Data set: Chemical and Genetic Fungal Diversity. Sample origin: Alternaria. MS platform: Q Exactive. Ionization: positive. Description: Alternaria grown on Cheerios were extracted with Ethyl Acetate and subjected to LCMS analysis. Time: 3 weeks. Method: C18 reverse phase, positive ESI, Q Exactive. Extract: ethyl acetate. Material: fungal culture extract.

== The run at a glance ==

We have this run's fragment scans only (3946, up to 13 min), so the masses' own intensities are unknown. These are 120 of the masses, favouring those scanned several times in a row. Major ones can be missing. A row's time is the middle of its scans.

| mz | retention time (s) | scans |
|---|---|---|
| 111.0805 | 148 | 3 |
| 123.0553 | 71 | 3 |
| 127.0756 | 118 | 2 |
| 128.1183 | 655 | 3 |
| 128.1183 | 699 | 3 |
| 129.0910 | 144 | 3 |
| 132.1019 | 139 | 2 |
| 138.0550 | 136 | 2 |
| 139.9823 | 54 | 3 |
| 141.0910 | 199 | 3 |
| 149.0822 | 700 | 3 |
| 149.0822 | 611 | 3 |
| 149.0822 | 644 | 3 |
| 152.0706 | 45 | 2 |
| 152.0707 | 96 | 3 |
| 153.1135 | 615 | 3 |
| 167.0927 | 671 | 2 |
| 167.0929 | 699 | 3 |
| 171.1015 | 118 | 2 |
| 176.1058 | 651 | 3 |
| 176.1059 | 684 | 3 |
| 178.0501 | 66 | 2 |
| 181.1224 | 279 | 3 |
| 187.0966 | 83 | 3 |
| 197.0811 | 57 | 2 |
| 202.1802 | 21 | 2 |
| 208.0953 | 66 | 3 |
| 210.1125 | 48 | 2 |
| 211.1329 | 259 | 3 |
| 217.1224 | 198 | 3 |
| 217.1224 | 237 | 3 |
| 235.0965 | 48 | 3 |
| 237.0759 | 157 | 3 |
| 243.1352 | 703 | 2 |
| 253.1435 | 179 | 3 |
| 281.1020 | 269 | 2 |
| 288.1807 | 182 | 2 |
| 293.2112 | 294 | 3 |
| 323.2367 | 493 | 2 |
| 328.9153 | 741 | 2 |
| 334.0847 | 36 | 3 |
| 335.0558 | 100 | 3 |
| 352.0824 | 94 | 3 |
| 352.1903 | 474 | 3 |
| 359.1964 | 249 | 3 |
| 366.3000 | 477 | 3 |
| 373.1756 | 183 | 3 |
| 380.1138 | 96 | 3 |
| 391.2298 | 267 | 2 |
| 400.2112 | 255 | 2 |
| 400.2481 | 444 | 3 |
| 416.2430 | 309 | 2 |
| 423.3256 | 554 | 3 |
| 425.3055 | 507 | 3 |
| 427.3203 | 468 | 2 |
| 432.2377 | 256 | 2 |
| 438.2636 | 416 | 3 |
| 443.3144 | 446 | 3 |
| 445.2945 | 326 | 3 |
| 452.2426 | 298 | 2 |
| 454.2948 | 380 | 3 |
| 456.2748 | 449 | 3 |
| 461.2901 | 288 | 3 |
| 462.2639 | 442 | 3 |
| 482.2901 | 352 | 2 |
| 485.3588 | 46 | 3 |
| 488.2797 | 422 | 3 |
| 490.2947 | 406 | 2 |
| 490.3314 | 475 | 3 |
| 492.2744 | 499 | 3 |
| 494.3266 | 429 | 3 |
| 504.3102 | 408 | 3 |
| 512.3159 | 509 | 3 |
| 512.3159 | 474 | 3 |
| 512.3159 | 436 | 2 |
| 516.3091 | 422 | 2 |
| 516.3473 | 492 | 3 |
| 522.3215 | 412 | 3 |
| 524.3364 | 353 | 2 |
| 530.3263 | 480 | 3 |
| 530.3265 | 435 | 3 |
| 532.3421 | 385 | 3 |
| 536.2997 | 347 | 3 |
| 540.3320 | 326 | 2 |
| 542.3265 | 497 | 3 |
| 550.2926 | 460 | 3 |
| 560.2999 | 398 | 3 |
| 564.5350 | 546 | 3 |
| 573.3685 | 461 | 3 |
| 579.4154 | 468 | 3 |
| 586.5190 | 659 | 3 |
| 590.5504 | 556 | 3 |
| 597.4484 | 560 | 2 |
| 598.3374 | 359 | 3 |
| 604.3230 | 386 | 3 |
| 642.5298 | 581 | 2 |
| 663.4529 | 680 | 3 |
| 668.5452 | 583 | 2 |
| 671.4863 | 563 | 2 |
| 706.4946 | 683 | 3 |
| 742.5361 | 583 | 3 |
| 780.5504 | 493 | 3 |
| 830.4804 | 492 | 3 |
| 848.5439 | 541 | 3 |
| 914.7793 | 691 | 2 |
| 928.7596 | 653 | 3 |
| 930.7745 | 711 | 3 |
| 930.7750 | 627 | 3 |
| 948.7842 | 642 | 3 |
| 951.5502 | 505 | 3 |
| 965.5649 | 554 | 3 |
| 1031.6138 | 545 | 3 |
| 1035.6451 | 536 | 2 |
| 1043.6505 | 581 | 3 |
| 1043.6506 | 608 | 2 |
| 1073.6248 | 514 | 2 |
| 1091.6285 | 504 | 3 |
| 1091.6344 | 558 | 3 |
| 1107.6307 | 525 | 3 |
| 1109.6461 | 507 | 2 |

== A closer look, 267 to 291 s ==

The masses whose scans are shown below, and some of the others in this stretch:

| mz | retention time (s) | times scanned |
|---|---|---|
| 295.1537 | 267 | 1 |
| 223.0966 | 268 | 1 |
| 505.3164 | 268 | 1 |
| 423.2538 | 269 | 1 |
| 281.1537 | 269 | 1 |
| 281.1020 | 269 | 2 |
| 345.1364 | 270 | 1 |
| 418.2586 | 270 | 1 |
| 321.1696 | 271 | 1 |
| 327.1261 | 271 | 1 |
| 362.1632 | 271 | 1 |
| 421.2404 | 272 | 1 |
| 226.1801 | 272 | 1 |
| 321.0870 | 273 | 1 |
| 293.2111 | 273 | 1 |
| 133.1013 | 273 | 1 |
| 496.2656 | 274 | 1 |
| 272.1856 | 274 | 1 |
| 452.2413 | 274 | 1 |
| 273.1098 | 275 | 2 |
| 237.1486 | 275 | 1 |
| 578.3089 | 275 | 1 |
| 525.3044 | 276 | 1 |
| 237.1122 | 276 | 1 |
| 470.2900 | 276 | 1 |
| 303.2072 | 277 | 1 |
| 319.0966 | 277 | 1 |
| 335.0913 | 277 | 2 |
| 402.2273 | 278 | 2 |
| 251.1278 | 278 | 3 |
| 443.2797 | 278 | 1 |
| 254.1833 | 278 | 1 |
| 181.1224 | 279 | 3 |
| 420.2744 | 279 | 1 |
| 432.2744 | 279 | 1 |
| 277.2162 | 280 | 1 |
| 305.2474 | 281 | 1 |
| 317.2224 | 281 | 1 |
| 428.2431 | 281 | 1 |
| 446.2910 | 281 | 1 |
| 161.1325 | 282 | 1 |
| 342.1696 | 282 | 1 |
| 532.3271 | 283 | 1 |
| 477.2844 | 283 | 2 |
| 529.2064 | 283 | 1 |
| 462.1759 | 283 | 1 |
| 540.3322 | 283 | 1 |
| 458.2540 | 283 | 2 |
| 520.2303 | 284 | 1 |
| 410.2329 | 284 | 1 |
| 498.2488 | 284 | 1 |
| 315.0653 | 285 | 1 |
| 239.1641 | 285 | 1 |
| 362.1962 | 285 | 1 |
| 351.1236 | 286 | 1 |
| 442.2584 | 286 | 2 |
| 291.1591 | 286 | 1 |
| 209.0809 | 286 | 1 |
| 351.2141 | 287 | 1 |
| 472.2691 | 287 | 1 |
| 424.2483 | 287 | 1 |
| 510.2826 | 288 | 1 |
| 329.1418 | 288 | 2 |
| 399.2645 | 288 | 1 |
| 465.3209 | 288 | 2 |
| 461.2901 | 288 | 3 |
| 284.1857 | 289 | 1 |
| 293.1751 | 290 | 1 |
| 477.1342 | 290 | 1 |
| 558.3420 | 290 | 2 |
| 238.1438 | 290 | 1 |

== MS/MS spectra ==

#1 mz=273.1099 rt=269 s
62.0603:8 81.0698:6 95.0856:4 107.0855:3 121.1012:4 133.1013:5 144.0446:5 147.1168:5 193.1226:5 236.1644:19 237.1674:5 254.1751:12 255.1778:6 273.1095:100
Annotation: The ion is C14H18NaO4+. This ion alone may not settle the call.

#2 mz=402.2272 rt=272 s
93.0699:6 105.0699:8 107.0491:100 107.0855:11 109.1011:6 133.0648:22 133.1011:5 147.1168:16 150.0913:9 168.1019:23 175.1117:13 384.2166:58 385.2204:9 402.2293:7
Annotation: The ion is C23H32NO5+.
Peak assignments: 93.0699 C7H9+; 105.0699 C8H9+; 107.0491 C7H7O+; 107.0855 C8H11+; 109.1011 C8H13+; 133.0648 C9H9O+; 150.0913 C9H12NO+; 168.1019 C9H14NO2+; 175.1117 C12H15O+; 384.2166 C23H30NO4+; 402.2293 precursor

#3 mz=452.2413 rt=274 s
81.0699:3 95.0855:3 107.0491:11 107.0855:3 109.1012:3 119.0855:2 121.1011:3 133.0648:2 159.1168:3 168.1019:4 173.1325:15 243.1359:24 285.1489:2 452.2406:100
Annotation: The ion is C25H35NNaO5+. This ion alone may not settle the call.
Peak assignments: 81.0699 C6H9+; 95.0855 C7H11+; 107.0491 C7H7O+; 107.0855 C8H11+; 109.1012 C8H13+; 119.0855 C9H11+; 133.0648 C9H9O+; 159.1168 C12H15+; 168.1019 C9H14NO2+; 173.1325 C13H17+; 243.1359 C14H20NaO2+; 285.1489 C18H21O3+; 452.2406 precursor

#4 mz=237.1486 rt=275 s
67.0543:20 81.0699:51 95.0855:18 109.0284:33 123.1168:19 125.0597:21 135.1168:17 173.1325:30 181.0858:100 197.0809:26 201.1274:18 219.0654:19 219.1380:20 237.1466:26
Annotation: The ion is C14H21O3+.
Peak assignments: 67.0543 C5H7+; 81.0699 C6H9+; 95.0855 C7H11+; 109.0284 C6H5O2+; 123.1168 C9H15+; 125.0597 C7H9O2+; 173.1325 C13H17+; 181.0858 C10H13O3+; 201.1274 C14H17O+; 219.1380 C14H19O2+; 237.1466 precursor

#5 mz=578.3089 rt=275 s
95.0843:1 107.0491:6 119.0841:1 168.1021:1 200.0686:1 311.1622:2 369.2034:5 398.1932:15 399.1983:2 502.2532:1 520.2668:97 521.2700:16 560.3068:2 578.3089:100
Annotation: Likely formula C32H45NO7 ([M+Na]+, ion C32H45NNaO7+).
Peak assignments: 107.0491 C7H7O+; 369.2034 C21H30NaO4+; 398.1932 C21H29NNaO5+; 520.2668 C29H39NNaO6+; 578.3089 precursor

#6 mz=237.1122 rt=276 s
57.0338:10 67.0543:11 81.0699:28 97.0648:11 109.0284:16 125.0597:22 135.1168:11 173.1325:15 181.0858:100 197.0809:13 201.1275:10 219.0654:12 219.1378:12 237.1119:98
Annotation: The ion is C13H17O4+.
Peak assignments: 57.0338 C3H5O+; 67.0543 C5H7+; 81.0699 C6H9+; 97.0648 C6H9O+; 109.0284 C6H5O2+; 125.0597 C7H9O2+; 181.0858 C10H13O3+; 197.0809 C10H13O4+; 237.1119 precursor

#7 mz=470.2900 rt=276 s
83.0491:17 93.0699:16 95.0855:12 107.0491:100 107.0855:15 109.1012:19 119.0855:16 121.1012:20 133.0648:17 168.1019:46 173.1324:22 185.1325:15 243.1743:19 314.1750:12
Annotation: Likely formula C28H39NO5 ([M+H]+, ion C28H40NO5+).
Peak assignments: 83.0491 C5H7O+; 93.0699 C7H9+; 95.0855 C7H11+; 107.0491 C7H7O+; 107.0855 C8H11+; 109.1012 C8H13+; 119.0855 C9H11+; 133.0648 C9H9O+; 168.1019 C9H14NO2+; 173.1324 C13H17+; 185.1325 C14H17+; 243.1743 C17H23O+; 314.1750 C19H24NO3+

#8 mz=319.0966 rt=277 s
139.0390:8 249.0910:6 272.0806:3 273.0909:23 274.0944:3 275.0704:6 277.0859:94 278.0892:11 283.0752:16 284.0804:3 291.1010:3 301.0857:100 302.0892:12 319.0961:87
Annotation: The ion is C20H15O4+.
Peak assignments: 139.0390 C7H7O3+; 249.0910 C17H13O2+; 273.0909 C19H13O2+; 275.0704 C18H11O3+; 277.0859 C18H13O3+; 283.0752 C20H11O2+; 301.0857 C20H13O3+; 319.0961 precursor

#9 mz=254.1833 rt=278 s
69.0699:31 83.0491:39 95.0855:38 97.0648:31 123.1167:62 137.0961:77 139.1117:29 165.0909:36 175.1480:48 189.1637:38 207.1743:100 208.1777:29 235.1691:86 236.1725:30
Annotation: Likely formula C15H24O3 ([M+H]+, ion C15H25O3+). The selected precursor is its M+1 isotope peak.

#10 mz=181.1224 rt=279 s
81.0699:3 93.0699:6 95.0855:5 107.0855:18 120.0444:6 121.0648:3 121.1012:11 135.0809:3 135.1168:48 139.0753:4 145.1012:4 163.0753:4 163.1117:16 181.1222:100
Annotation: C11H16O2, seen as [M+H]+. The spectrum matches Dihydroactinidiolide, CC1(C)CCCC2(C)OC(=O)C=C12 (MSI level 2).
Peak assignments: 81.0699 C6H9+; 93.0699 C7H9+; 95.0855 C7H11+; 107.0855 C8H11+; 121.0648 C8H9O+; 139.0753 C8H11O2+; 145.1012 C11H13+; 163.1117 C11H15O+; 181.1222 precursor

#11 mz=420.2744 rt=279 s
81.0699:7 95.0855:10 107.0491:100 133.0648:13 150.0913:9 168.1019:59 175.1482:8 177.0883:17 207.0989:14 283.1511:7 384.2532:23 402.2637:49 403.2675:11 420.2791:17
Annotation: Likely formula C24H37NO5 ([M+H]+, ion C24H38NO5+).
Peak assignments: 81.0699 C6H9+; 95.0855 C7H11+; 107.0491 C7H7O+; 133.0648 C9H9O+; 150.0913 C9H12NO+; 168.1019 C9H14NO2+; 175.1482 C13H19+; 384.2532 C24H34NO3+; 402.2637 C24H36NO4+; 420.2791 precursor

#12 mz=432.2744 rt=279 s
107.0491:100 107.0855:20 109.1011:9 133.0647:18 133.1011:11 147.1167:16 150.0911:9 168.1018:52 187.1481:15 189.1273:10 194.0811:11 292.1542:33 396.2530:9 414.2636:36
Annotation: The ion is C25H38NO5+.
Peak assignments: 107.0491 C7H7O+; 107.0855 C8H11+; 109.1011 C8H13+; 133.0647 C9H9O+; 150.0911 C9H12NO+; 168.1018 C9H14NO2+; 187.1481 C14H19+; 189.1273 C13H17O+; 194.0811 C10H12NO3+; 292.1542 C16H22NO4+; 396.2530 C25H34NO3+; 414.2636 C25H36NO4+

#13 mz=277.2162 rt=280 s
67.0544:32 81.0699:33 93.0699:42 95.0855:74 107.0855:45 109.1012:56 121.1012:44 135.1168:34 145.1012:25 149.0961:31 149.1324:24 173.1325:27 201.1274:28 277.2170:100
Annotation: The ion is C18H29O2+.
Peak assignments: 67.0544 C5H7+; 81.0699 C6H9+; 93.0699 C7H9+; 95.0855 C7H11+; 107.0855 C8H11+; 109.1012 C8H13+; 145.1012 C11H13+; 149.0961 C10H13O+; 149.1324 C11H17+; 173.1325 C13H17+; 277.2170 precursor

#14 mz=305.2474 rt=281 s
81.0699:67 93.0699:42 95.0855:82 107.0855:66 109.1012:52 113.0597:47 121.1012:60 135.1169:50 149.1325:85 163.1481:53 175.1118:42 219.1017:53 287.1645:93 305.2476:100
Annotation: The ion is C20H33O2+.
Peak assignments: 81.0699 C6H9+; 93.0699 C7H9+; 95.0855 C7H11+; 107.0855 C8H11+; 109.1012 C8H13+; 113.0597 C6H9O2+; 149.1325 C11H17+; 163.1481 C12H19+; 175.1118 C12H15O+; 305.2476 precursor

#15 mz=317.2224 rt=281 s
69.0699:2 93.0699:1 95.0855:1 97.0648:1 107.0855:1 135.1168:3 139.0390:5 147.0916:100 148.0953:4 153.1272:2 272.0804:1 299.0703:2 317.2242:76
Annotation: Low-mass fragments fit 147.0916 C9H11N2+. Formula candidates: C19H29N2O2+ 0.60. If right, neutral C19H28N2O2, [M+H]+. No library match.

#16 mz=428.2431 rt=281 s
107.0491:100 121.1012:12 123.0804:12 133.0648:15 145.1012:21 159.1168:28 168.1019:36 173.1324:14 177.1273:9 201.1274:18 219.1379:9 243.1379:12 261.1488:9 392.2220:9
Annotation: The ion is C25H34NO5+.
Peak assignments: 107.0491 C7H7O+; 123.0804 C8H11O+; 133.0648 C9H9O+; 145.1012 C11H13+; 159.1168 C12H15+; 168.1019 C9H14NO2+; 173.1324 C13H17+; 177.1273 C12H17O+; 201.1274 C14H17O+; 219.1379 C14H19O2+; 243.1379 C16H19O2+; 261.1488 C16H21O3+; 392.2220 C25H30NO3+

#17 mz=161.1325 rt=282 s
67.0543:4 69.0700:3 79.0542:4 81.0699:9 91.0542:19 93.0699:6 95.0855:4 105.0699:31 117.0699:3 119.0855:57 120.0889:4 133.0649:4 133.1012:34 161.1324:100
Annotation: The ion is C12H17+.
Peak assignments: 67.0543 C5H7+; 69.0700 C5H9+; 79.0542 C6H7+; 81.0699 C6H9+; 91.0542 C7H7+; 93.0699 C7H9+; 95.0855 C7H11+; 105.0699 C8H9+; 117.0699 C9H9+; 119.0855 C9H11+; 161.1324 precursor

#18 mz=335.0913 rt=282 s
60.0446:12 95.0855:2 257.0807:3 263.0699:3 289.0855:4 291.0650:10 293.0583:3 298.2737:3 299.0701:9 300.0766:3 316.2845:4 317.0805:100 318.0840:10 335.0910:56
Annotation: Likely formula C20H14O5 ([M+H]+, ion C20H15O5+).
Peak assignments: 289.0855 C19H13O3+; 291.0650 C18H11O4+; 299.0701 C20H11O3+; 317.0805 C20H13O4+; 335.0910 precursor
Chance of each structure for C20H14O5 [M+H]+: O=C1C=Cc2c3c4c(c(O)ccc4c4ccc(O)c1c24)C(O)CC3O (in silico) 13%; O=C1CC2C(=C3c4c2ccc(O)c4C(=O)CC3O)c2cccc(O)c21 (in silico) 4%; none of these 83%

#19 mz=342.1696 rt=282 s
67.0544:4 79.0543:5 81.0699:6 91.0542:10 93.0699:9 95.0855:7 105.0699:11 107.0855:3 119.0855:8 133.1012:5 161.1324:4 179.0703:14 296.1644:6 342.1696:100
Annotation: The ion is C20H24NO4+.
Peak assignments: 67.0544 C5H7+; 79.0543 C6H7+; 81.0699 C6H9+; 91.0542 C7H7+; 93.0699 C7H9+; 95.0855 C7H11+; 105.0699 C8H9+; 107.0855 C8H11+; 119.0855 C9H11+; 161.1324 C12H17+; 179.0703 C10H11O3+; 296.1644 C19H22NO2+; 342.1696 precursor

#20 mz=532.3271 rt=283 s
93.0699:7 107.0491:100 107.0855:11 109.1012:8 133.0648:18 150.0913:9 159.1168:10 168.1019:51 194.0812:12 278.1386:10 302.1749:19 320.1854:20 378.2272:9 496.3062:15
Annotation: Likely formula C30H45NO7 ([M+H]+, ion C30H46NO7+).
Peak assignments: 93.0699 C7H9+; 107.0491 C7H7O+; 107.0855 C8H11+; 109.1012 C8H13+; 133.0648 C9H9O+; 150.0913 C9H12NO+; 159.1168 C12H15+; 168.1019 C9H14NO2+; 194.0812 C10H12NO3+; 278.1386 C15H20NO4+; 302.1749 C18H24NO3+; 320.1854 C18H26NO4+; 378.2272 C21H32NO5+; 496.3062 C30H42NO5+

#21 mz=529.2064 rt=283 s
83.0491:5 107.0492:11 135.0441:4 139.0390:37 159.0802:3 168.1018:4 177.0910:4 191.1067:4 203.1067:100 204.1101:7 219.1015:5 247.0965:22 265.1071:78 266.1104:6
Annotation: Likely formula C14H16O5 ([2M+H]+, ion C28H33O10+). This ion alone may not settle the call.
Peak assignments: 83.0491 C5H7O+; 107.0492 C7H7O+; 139.0390 C7H7O3+; 177.0910 C11H13O2+; 203.1067 C13H15O2+; 219.1015 C13H15O3+; 247.0965 C14H15O4+; 265.1071 C14H17O5+

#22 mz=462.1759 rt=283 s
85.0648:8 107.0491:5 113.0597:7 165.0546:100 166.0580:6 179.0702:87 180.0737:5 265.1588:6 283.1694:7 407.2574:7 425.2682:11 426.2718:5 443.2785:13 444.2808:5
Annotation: The ion is C23H28NO9+. Likely class: Depsides and depsidones.
Peak assignments: 85.0648 C5H9O+; 107.0491 C7H7O+; 113.0597 C6H9O2+; 165.0546 C9H9O3+; 179.0702 C10H11O3+; 265.1588 C19H21O+; 283.1694 C19H23O2+

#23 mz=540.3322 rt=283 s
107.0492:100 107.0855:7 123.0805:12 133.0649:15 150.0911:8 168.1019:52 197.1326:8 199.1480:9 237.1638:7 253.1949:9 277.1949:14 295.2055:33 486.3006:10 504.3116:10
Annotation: Best ion formula, uncertain: C32H46NO6+.
Peak assignments: 107.0492 C7H7O+; 107.0855 C8H11+; 123.0805 C8H11O+; 133.0649 C9H9O+; 150.0911 C9H12NO+; 168.1019 C9H14NO2+; 197.1326 C15H17+; 199.1480 C15H19+; 237.1638 C18H21+; 253.1949 C19H25+; 277.1949 C21H25+; 295.2055 C21H27O+; 486.3006 C32H40NO3+; 504.3116 C32H42NO4+

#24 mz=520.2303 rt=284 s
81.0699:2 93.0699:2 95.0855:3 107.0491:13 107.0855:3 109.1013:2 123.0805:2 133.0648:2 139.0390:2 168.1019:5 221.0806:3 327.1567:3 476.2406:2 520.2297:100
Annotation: Best ion formula, uncertain: C28H35NNaO7+. This ion alone may not settle the call.
Peak assignments: 81.0699 C6H9+; 93.0699 C7H9+; 95.0855 C7H11+; 107.0491 C7H7O+; 107.0855 C8H11+; 109.1013 C8H13+; 123.0805 C8H11O+; 133.0648 C9H9O+; 139.0390 C7H7O3+; 168.1019 C9H14NO2+; 221.0806 C12H13O4+; 327.1567 C18H24NaO4+; 476.2406 C27H35NNaO5+; 520.2297 precursor

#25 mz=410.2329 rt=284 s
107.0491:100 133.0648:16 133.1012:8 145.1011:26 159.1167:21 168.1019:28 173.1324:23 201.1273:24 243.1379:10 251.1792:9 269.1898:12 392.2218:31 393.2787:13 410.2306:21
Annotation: Best ion formula, uncertain: C25H32NO4+.
Peak assignments: 107.0491 C7H7O+; 133.0648 C9H9O+; 145.1011 C11H13+; 159.1167 C12H15+; 168.1019 C9H14NO2+; 173.1324 C13H17+; 201.1273 C14H17O+; 243.1379 C16H19O2+; 251.1792 C19H23+; 269.1898 C19H25O+; 392.2218 C25H30NO3+; 410.2306 precursor

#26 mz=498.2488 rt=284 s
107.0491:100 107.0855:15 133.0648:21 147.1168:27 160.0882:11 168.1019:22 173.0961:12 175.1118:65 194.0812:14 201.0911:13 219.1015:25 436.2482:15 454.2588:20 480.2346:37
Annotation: Best ion formula, uncertain: C28H36NO7+.
Peak assignments: 107.0491 C7H7O+; 107.0855 C8H11+; 133.0648 C9H9O+; 160.0882 C11H12O+•; 168.1019 C9H14NO2+; 173.0961 C12H13O+; 175.1118 C12H15O+; 194.0812 C10H12NO3+; 201.0911 C13H13O2+; 219.1015 C13H15O3+; 436.2482 C27H34NO4+; 454.2588 C27H36NO5+

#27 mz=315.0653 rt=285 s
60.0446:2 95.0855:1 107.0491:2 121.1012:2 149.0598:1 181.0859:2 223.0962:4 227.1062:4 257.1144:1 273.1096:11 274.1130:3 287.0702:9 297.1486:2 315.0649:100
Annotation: Neutral losses: CO to 287.0702. Low-mass fragments fit 107.0491 C7H7O+, 95.0855 C7H11+, 60.0446 C2H6NO+. Formula: undetermined. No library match.

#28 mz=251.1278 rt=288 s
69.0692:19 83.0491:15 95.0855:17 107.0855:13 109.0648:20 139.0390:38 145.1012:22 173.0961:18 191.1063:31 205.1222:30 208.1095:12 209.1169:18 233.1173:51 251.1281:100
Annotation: The ion is C14H19O4+.
Peak assignments: 69.0692 C5H9+; 83.0491 C5H7O+; 95.0855 C7H11+; 107.0855 C8H11+; 109.0648 C7H9O+; 139.0390 C7H7O3+; 145.1012 C11H13+; 173.0961 C12H13O+; 191.1063 C12H15O2+; 205.1222 C13H17O2+; 208.1095 C12H16O3+•; 209.1169 C12H17O3+; 233.1173 C14H17O3+; 251.1281 precursor

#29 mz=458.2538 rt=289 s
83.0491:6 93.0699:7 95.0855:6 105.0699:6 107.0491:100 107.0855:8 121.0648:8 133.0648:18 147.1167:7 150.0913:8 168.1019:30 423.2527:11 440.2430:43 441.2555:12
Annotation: Best ion formula, uncertain: C26H36NO6+.
Peak assignments: 83.0491 C5H7O+; 93.0699 C7H9+; 95.0855 C7H11+; 105.0699 C8H9+; 107.0491 C7H7O+; 107.0855 C8H11+; 121.0648 C8H9O+; 133.0648 C9H9O+; 150.0913 C9H12NO+; 168.1019 C9H14NO2+; 440.2430 C26H34NO5+

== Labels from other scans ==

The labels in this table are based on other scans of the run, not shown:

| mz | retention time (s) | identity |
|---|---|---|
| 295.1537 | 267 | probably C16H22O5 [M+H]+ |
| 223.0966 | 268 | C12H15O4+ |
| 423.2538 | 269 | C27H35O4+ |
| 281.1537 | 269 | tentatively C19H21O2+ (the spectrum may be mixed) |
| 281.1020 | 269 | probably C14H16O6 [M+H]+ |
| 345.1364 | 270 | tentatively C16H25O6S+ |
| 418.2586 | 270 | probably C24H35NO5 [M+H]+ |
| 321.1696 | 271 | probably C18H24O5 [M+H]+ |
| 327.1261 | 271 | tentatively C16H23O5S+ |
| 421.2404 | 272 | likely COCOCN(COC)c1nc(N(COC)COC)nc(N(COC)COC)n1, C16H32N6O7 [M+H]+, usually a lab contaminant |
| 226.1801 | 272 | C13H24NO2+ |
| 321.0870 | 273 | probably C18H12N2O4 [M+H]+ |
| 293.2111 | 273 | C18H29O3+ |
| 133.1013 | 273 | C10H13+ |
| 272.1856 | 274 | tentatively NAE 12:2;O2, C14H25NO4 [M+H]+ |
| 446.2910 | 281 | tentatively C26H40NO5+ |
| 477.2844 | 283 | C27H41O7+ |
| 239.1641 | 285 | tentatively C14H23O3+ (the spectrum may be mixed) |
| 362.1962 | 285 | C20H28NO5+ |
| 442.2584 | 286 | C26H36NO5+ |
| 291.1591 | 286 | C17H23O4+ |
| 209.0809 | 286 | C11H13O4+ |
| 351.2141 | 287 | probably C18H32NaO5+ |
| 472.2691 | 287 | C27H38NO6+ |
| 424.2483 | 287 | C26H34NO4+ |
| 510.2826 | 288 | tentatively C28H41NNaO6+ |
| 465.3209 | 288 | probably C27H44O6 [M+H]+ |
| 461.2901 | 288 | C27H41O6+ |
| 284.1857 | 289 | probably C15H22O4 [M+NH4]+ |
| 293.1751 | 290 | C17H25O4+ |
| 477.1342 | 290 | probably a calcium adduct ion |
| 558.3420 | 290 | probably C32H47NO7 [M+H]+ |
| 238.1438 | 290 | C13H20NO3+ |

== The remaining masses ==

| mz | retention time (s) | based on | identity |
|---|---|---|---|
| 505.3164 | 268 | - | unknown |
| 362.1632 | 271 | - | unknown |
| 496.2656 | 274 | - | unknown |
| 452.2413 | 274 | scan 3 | probably C25H35NNaO5+ |
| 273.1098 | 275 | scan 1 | probably C14H18NaO4+ |
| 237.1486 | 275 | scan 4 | C14H21O3+ |
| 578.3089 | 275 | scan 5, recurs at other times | probably C32H45NO7 [M+Na]+ (perhaps background, or a peak's tail) |
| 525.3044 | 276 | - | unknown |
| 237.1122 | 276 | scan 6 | C13H17O4+ |
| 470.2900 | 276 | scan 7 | probably C28H39NO5 [M+H]+ |
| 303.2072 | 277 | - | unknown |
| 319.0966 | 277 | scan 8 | C20H15O4+ |
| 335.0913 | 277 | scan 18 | probably C20H14O5 [M+H]+ |
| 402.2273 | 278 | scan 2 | C23H32NO5+ |
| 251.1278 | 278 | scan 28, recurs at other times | C14H19O4+ (perhaps background, or a peak's tail) |
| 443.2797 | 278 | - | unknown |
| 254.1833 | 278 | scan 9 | perhaps an isotope peak of C15H25O3+ |
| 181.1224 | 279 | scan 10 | putatively Dihydroactinidiolide, C11H16O2 [M+H]+ |
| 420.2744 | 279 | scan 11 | probably C24H37NO5 [M+H]+ |
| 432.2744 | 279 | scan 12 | C25H38NO5+ |
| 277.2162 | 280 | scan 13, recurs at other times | C18H29O2+ (perhaps background, or a peak's tail) |
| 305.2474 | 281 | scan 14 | C20H33O2+ |
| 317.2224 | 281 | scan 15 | unknown |
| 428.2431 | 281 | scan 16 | C25H34NO5+ |
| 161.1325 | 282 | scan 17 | C12H17+ |
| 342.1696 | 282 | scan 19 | C20H24NO4+ |
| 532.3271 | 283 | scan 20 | probably C30H45NO7 [M+H]+ |
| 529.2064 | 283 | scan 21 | probably C14H16O5 [2M+H]+ |
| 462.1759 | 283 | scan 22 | C23H28NO9+ |
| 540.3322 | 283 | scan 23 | tentatively C32H46NO6+ |
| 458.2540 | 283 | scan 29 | tentatively C26H36NO6+ |
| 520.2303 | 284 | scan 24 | tentatively C28H35NNaO7+ |
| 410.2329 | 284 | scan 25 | tentatively C25H32NO4+ |
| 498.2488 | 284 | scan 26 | tentatively C28H36NO7+ |
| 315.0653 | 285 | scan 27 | unknown |
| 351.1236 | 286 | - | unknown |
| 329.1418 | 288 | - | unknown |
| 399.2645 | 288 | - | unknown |